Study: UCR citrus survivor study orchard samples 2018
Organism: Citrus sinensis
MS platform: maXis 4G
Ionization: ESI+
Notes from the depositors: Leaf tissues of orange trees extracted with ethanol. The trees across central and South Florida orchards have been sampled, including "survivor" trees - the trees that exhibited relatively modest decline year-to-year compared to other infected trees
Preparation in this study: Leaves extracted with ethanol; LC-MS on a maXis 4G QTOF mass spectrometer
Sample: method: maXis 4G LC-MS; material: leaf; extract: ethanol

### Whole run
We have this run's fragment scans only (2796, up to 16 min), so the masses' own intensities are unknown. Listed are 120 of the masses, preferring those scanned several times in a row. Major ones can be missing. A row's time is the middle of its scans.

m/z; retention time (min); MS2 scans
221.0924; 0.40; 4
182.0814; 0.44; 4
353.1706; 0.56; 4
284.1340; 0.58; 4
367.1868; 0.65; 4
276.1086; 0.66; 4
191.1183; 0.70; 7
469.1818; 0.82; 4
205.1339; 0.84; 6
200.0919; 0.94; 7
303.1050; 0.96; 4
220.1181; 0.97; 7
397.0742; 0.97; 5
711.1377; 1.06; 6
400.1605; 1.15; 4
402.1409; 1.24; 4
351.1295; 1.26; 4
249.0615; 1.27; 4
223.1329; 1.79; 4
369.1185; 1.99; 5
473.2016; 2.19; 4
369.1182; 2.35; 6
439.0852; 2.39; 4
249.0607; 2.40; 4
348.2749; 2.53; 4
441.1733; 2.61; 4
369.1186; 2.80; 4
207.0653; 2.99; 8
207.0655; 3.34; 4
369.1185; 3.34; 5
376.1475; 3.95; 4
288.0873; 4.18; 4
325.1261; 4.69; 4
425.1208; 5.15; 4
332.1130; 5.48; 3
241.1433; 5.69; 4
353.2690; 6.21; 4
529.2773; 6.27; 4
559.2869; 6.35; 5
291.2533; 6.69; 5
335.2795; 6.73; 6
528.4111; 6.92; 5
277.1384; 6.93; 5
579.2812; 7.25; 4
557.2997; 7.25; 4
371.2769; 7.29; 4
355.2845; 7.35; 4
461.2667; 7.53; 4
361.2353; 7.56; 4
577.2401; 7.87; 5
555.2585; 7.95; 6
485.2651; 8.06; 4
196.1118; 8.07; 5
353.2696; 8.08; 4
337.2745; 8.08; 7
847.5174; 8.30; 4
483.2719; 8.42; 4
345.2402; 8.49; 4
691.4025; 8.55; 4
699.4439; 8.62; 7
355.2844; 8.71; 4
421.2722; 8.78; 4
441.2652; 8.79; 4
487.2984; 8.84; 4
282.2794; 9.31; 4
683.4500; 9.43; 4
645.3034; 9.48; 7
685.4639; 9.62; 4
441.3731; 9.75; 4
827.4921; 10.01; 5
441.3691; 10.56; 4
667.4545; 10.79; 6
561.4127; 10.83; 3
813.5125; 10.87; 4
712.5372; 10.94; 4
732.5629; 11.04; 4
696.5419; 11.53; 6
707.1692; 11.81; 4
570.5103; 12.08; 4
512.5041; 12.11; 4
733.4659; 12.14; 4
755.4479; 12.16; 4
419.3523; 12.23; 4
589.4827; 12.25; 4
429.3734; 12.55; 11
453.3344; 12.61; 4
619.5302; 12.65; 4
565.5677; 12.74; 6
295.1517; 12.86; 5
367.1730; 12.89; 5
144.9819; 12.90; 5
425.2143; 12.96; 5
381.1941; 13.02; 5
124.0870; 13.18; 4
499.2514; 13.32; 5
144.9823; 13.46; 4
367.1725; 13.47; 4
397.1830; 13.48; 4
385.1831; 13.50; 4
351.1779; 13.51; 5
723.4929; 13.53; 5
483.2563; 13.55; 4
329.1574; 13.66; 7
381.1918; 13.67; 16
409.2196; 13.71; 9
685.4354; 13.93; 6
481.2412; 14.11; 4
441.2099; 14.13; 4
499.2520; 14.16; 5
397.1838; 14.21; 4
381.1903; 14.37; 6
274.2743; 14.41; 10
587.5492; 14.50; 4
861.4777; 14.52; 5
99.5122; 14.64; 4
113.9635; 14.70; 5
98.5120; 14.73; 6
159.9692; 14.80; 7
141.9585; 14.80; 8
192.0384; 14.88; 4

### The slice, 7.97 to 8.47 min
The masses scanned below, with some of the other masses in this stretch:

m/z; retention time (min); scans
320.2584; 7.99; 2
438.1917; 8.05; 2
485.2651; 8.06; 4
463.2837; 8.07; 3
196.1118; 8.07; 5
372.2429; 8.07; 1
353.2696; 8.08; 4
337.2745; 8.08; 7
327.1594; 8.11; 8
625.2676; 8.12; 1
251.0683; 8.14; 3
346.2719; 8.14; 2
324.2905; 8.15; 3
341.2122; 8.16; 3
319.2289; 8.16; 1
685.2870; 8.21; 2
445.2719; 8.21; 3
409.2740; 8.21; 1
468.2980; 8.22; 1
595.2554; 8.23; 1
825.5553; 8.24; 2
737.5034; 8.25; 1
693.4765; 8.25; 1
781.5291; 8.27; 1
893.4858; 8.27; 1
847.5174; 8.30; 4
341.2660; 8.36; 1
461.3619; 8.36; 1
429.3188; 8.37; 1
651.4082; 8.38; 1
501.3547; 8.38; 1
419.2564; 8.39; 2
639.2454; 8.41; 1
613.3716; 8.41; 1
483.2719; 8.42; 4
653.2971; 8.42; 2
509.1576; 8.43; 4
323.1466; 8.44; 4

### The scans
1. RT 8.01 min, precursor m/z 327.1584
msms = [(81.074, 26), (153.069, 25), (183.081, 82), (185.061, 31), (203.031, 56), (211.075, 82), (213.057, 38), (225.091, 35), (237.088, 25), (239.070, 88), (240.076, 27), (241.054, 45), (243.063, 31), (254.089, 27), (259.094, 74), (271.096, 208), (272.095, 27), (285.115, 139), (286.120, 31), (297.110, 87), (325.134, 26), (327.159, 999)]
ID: The ion is C20H23O4+. This scan alone may not settle the call.

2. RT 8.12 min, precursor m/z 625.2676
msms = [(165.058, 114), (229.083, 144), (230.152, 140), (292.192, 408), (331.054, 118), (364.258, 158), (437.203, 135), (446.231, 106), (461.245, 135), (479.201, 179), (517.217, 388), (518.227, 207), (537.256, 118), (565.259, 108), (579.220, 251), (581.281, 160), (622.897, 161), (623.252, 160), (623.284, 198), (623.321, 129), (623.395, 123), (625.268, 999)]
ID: Ion formula probably C35H37N4O7+. This scan alone may not settle the call.

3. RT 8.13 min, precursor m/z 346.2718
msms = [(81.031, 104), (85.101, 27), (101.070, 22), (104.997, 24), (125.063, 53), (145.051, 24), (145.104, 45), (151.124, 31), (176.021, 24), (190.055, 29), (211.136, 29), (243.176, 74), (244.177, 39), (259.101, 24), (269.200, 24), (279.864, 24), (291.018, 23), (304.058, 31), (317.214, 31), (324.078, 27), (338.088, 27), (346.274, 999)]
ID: Fragments with one fitting formula: 101.070 C4H9N2O+, 85.101 C6H13+.

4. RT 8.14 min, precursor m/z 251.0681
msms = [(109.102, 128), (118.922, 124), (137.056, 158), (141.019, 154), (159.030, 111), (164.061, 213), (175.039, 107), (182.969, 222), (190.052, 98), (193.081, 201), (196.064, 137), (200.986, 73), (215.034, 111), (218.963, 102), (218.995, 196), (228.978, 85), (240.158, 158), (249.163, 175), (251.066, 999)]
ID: The ion is C14H12NaO3+. This ion alone may not settle the call. Much of the strong signal is not assigned to this ion.

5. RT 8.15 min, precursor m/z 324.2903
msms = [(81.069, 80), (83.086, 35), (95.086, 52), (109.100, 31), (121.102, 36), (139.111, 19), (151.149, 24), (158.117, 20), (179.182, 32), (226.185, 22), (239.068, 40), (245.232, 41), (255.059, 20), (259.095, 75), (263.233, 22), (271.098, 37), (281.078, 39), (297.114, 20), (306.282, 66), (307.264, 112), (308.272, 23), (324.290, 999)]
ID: C20H38NO2+; most likely C20H37NO2 as [M+H]+. No structure assigned.

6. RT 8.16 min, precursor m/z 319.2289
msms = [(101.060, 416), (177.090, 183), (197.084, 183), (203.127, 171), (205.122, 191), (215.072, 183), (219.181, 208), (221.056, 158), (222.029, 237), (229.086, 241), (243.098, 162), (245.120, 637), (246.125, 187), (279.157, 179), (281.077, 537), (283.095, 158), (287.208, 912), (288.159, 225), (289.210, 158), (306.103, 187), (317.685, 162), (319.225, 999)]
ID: Ion formula probably C20H31O3+. This scan alone may not settle the call. Much of the strong signal is not assigned to this ion.

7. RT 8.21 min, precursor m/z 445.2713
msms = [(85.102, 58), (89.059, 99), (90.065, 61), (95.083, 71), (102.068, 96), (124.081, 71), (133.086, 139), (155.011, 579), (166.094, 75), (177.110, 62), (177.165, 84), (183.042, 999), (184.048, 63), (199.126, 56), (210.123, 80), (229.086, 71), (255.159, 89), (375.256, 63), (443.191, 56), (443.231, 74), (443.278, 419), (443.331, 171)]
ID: Fragments with one fitting formula: 133.086 C6H13O3+, 89.059 C4H9O2+, 85.102 C6H13+.

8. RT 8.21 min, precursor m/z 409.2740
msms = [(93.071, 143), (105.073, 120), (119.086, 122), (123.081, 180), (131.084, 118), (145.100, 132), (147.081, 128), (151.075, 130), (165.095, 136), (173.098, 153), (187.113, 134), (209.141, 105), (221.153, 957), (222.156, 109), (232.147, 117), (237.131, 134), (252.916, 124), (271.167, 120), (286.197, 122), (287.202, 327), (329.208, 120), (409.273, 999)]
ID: The ion is C27H37O3+. Estimated probability 0.92.
Peak assignments: 119.086: C9H11+ | 123.081: C8H11O+ | 147.081: C10H11O+ | 151.075: C9H11O2+ | 187.113: C13H15O+ | 221.153: C14H21O2+ | 232.147: C15H20O2+• | 287.202: C19H27O2+ | 409.273: C27H37O3+ (precursor)

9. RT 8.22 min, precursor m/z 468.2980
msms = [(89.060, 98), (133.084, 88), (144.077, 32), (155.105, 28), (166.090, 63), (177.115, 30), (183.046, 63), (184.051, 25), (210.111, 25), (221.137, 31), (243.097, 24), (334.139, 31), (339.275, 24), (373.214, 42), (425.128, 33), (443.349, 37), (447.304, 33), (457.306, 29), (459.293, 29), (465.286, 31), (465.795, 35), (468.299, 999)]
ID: Fragments with one fitting formula: 89.060 C4H9O2+. Commonly read as 89.060 (polyethylene glycol unit), though other structures fit.

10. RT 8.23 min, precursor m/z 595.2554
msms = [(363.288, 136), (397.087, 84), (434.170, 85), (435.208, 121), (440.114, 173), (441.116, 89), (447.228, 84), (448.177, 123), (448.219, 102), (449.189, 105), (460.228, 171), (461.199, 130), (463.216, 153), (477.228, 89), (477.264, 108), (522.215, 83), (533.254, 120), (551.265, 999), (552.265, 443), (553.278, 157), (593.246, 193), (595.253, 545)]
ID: Neutral losses: CO2 to 551.265.

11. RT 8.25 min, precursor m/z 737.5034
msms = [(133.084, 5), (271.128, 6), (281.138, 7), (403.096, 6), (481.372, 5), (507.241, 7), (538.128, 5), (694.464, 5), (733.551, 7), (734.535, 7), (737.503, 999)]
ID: Ion formula probably C36H74NaO13+. This ion alone may not settle the call.

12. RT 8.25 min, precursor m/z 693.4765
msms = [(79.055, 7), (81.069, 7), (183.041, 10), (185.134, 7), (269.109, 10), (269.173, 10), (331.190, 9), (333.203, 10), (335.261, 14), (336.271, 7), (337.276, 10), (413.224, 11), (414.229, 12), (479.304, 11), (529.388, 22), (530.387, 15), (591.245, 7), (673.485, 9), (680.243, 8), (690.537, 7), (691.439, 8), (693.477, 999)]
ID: Ion formula probably C34H70NaO12+. This ion alone may not settle the call.

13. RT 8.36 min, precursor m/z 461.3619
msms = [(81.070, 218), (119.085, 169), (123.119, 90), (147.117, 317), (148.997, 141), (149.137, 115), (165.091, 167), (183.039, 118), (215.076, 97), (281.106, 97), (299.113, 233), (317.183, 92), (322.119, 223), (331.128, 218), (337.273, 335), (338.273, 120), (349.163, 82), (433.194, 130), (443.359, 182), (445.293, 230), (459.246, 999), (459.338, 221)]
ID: Ion formula probably C29H49O4+. Much of the strong signal is not assigned to this ion.

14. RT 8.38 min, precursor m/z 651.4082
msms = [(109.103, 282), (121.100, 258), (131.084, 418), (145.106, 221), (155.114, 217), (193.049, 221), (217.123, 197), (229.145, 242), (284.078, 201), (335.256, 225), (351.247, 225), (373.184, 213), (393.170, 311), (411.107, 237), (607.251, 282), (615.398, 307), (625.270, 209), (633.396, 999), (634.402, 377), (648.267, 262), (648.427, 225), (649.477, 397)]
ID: Ion formula probably C36H59O10+. This scan alone may not settle the call. Much of the strong signal is not assigned to this ion.

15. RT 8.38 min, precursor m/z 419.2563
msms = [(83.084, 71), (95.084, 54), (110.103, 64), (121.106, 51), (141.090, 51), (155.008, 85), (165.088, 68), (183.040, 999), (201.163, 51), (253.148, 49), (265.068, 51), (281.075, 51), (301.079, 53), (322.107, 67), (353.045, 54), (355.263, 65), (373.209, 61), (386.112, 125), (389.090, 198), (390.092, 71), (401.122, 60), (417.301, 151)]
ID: Ion formula probably C21H40O6P+. This scan alone may not settle the call.

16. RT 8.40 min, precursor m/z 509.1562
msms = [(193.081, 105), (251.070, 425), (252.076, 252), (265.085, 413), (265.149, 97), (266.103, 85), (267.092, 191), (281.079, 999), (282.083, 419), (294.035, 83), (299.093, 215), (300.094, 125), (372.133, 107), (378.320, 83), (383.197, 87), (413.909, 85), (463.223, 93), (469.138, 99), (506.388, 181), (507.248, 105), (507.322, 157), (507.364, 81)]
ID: Ion formula probably C26H30KO8+. This scan alone may not settle the call. Estimated probability 0.79.
Peak assignments: 251.070: C16H11O3+ | 265.085: C17H13O3+ | 372.133: C19H25KO5+•

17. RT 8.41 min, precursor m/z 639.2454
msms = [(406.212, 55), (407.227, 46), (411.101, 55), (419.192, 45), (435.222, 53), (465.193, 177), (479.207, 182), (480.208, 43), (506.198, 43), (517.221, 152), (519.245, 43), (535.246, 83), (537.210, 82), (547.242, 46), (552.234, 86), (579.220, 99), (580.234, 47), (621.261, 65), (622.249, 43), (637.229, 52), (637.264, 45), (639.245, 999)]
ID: The ion is C35H35N4O8+. This scan alone may not settle the call.

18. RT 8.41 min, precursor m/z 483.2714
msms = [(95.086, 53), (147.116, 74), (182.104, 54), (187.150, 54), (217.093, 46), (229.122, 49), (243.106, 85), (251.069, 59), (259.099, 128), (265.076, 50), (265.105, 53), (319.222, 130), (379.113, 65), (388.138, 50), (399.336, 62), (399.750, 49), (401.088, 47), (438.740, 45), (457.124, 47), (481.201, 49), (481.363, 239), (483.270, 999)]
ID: Ion formula probably C27H40NaO6+. This ion alone may not settle the call.

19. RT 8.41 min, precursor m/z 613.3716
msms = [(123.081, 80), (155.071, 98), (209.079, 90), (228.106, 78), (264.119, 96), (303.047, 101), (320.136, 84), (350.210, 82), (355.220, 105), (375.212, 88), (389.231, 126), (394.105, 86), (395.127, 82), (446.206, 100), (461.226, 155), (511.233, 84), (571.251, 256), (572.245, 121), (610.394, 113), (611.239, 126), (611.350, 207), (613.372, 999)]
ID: Ion formula probably C34H54NaO8+.

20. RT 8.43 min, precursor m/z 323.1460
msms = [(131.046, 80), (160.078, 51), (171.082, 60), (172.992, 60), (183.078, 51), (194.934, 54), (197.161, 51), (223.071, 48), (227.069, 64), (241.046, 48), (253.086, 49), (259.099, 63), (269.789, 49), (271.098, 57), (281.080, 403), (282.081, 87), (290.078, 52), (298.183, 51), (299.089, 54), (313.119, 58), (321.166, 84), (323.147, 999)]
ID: Not annotated.

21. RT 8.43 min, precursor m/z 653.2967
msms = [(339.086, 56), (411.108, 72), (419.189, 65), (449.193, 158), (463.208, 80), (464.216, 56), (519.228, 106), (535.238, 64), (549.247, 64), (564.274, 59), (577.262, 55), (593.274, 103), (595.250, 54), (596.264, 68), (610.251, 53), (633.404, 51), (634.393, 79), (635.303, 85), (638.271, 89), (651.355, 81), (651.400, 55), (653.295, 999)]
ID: C37H41N4O7+; most likely C37H40N4O7 as [M+H]+. No structure assigned. This scan alone may not settle the call. Estimated probability 0.72.
Peak assignments: 411.108: C23H15N4O4+ | 419.189: C29H25NO2+• | 449.193: C25H27N3O5+• | 463.208: C35H27O+ | 464.216: C26H30N3O5+ | 519.228: C33H31N2O4+ | 564.274: C36H38NO5+ (CH3N3O2 lost) | 593.274: C35H37N4O5+ (C2H4O2 lost) | 596.264: C36H38NO7+ (CH3N3 lost) | 610.251: C35H36N3O7+ (C2H5N lost) | 638.271: C36H38N4O7+• | 653.295: C37H41N4O7+ (precursor)

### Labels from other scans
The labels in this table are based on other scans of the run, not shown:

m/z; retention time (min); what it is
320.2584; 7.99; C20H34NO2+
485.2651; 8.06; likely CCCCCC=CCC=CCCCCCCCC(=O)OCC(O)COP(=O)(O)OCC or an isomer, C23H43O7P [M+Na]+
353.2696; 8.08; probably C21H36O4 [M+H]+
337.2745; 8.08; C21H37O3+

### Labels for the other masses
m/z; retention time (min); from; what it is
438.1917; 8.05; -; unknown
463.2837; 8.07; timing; probably [M+H]+ of the molecule that gives 485.2651 (likely CCCCCC=CCC=CCCCCCCCC(=O)OCC(O)COP(=O)(O)OCC or an isomer)
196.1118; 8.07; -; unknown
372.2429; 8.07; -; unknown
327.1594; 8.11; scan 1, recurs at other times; probably C20H23O4+ (perhaps background, or a peak's tail)
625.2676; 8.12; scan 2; tentatively C35H37N4O7+
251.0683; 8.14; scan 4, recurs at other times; probably C14H12NaO3+ (the spectrum may be mixed) (perhaps background, or a peak's tail)
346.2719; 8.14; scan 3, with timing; probably [M+Na]+ of the molecule that gives 324.2905 (C20H37NO2)
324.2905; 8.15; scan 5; probably C20H37NO2 [M+H]+
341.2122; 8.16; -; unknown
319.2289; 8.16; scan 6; tentatively C20H31O3+ (the spectrum may be mixed)
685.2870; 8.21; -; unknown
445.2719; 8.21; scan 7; unknown
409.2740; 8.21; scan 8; C27H37O3+
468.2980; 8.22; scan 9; unknown
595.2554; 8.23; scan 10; unknown
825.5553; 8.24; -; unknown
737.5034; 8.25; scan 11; tentatively C36H74NaO13+
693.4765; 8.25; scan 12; tentatively C34H70NaO12+
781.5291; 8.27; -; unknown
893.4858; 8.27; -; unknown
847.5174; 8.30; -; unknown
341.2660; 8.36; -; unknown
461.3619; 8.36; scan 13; tentatively C29H49O4+ (the spectrum may be mixed)
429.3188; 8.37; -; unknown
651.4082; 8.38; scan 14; tentatively C36H59O10+ (the spectrum may be mixed)
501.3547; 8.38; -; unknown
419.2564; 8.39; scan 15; tentatively C21H40O6P+
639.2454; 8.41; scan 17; probably C35H35N4O8+
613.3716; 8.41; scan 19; tentatively C34H54NaO8+
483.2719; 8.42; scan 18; tentatively C27H40NaO6+
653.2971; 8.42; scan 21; probably C37H40N4O7 [M+H]+
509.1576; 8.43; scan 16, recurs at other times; tentatively C26H30KO8+ (perhaps background, or a peak's tail)
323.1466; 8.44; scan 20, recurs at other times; unknown (perhaps background, or a peak's tail)

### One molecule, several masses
- At 8.06 min, 2 masses probably come from one molecule, likely CCCCCC=CCC=CCCCCCCCC(=O)OCC(O)COP(=O)(O)OCC or an isomer (C23H43O7P): 485.2651 [M+Na]+ and 463.2837 [M+H]+.
- At 8.15 min, 2 masses probably come from one molecule, C20H37NO2: 324.2905 [M+H]+ and 346.2719 [M+Na]+.